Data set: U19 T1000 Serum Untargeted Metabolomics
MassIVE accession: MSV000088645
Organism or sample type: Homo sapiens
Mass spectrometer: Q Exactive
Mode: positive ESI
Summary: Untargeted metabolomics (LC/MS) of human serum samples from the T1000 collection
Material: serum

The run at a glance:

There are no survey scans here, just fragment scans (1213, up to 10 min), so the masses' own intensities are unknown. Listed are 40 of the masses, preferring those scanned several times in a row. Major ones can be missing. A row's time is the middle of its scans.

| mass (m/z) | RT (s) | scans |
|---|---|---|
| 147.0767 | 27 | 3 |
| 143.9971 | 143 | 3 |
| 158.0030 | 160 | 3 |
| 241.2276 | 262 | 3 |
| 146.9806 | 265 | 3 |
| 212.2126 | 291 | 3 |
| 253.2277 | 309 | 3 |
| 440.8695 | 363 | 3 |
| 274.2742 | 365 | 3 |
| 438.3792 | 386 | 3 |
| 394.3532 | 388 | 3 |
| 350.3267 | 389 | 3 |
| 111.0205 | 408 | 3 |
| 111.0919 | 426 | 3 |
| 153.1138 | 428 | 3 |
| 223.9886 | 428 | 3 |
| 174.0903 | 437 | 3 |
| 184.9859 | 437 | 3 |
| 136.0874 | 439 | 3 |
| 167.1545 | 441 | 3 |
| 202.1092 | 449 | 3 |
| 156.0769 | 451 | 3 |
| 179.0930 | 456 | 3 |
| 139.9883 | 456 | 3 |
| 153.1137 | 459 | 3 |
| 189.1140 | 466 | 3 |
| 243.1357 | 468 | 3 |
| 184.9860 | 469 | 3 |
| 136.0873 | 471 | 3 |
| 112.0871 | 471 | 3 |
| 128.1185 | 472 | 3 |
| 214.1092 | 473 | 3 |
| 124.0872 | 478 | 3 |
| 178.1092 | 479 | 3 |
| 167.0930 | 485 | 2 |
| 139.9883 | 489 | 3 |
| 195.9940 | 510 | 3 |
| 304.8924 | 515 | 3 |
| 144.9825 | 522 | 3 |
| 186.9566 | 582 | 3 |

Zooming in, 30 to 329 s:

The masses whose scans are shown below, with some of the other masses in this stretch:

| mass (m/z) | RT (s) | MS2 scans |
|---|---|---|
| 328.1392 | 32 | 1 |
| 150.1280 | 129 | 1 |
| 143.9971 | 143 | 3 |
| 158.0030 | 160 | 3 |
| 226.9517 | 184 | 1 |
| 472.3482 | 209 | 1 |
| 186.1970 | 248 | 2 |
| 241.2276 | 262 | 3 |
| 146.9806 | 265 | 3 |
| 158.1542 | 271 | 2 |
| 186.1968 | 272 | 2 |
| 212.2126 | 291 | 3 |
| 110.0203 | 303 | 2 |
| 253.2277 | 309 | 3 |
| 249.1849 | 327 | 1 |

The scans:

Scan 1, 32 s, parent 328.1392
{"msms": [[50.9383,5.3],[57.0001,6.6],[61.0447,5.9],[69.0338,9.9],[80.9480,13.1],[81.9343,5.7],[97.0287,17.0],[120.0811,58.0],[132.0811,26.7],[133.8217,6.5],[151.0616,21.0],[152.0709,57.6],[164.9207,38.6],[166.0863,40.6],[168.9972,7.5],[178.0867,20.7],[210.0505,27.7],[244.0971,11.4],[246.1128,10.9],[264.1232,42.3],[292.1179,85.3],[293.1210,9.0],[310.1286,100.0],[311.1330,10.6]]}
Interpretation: Likely formula C15H21NO7 ([M+H]+, ion C15H22NO7+). Confidence 0.82.
Annotated peaks:
m/z 310.1286 C15H20NO6+ (loss of H2O)
m/z 292.1179 C15H18NO5+ (loss of 2 H2O)
m/z 264.1232 C14H18NO4+ (loss of CH2O2 + H2O)
m/z 246.1128 C14H16NO3+
m/z 244.0971 C14H14NO3+
m/z 178.0867 C10H12NO2+ (loss of C5H10O5)
m/z 166.0863 C9H12NO2+ (loss of C6H10O5)
m/z 152.0709 C8H10NO2+ (loss of C7H12O5)
m/z 132.0811 C9H10N+ (loss of C6H12O7)
m/z 120.0811 C8H10N+
m/z 97.0287 C5H5O2+
m/z 69.0338 C4H5O+

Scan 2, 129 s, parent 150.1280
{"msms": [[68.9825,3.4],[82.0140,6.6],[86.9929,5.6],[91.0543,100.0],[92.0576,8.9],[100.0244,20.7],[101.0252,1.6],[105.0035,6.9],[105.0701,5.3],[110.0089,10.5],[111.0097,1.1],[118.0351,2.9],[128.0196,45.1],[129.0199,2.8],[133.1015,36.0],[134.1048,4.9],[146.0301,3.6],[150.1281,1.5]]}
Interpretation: The ion is C10H16N+. Confidence 1.00.
Annotated peaks:
m/z 150.1281 precursor
m/z 133.1015 C10H13+ (loss of NH3)
m/z 105.0701 C8H9+ (loss of C2H7N)
m/z 91.0543 C7H7+ (loss of C3H9N)

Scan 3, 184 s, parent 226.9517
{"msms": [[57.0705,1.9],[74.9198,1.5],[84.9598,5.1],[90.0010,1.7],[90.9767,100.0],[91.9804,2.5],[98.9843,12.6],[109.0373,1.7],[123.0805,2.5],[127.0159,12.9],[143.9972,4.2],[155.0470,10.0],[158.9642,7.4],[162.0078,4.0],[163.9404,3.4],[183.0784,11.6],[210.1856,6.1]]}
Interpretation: Likely salt cluster ion. Confidence 0.94.

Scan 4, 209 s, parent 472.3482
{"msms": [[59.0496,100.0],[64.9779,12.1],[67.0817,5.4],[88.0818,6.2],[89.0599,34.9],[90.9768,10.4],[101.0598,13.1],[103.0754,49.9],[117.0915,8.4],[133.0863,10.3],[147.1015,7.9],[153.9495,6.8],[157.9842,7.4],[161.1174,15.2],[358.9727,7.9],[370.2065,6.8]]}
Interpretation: Likely formula C22H46O9 ([M+NH4]+, ion C22H50NO9+). Confidence 0.90. Likely class: Organooxygen compounds.
Annotated peaks:
m/z 161.1174 C8H17O3+
m/z 147.1015 C7H15O3+
m/z 133.0863 C6H13O3+
m/z 117.0915 C6H13O2+
m/z 103.0754 C5H11O2+
m/z 101.0598 C5H9O2+
m/z 89.0599 C4H9O2+
m/z 59.0496 C3H7O+

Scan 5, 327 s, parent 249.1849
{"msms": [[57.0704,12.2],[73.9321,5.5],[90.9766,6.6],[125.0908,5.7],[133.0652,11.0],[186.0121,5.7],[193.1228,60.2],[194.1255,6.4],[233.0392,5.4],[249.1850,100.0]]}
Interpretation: Likely formula C16H24O2 ([M+H]+, ion C16H25O2+). Confidence 0.95.
Annotated peaks:
m/z 249.1850 precursor
m/z 193.1228 C12H17O2+ (loss of C4H8)
m/z 133.0652 C9H9O+ (loss of C7H16O)
m/z 57.0704 C4H9+ (loss of C12H16O2)
Chance of each structure for C16H24O2 [M+H]+:
3',5'-Bis(tert-butyl)-4'-hydroxyacetophenone, CC(=O)c1cc(C(C)(C)C)c(O)c(C(C)(C)C)c1, p=0.41
1-(3,5-dibutyl-4-hydroxyphenyl)ethanone, CCCCc1cc(C(C)=O)cc(CCCC)c1O, p=0.03
none of these, p=0.56

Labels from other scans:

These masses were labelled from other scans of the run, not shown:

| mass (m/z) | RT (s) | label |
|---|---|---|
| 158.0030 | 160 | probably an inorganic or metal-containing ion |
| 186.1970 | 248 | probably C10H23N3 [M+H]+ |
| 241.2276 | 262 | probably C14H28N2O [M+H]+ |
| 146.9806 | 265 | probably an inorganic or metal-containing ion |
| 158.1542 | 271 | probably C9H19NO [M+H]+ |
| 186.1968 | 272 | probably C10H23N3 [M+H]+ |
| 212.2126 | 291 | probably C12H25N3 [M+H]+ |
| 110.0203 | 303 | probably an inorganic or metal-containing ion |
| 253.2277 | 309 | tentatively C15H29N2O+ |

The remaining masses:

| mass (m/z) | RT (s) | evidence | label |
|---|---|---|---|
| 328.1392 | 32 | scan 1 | probably C15H21NO7 [M+H]+ |
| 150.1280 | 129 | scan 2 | C10H16N+ |
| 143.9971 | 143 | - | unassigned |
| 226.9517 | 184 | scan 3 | probably a salt cluster ion |
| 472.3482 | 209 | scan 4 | probably C22H46O9 [M+NH4]+ |
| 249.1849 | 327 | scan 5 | probably C16H24O2 [M+H]+ |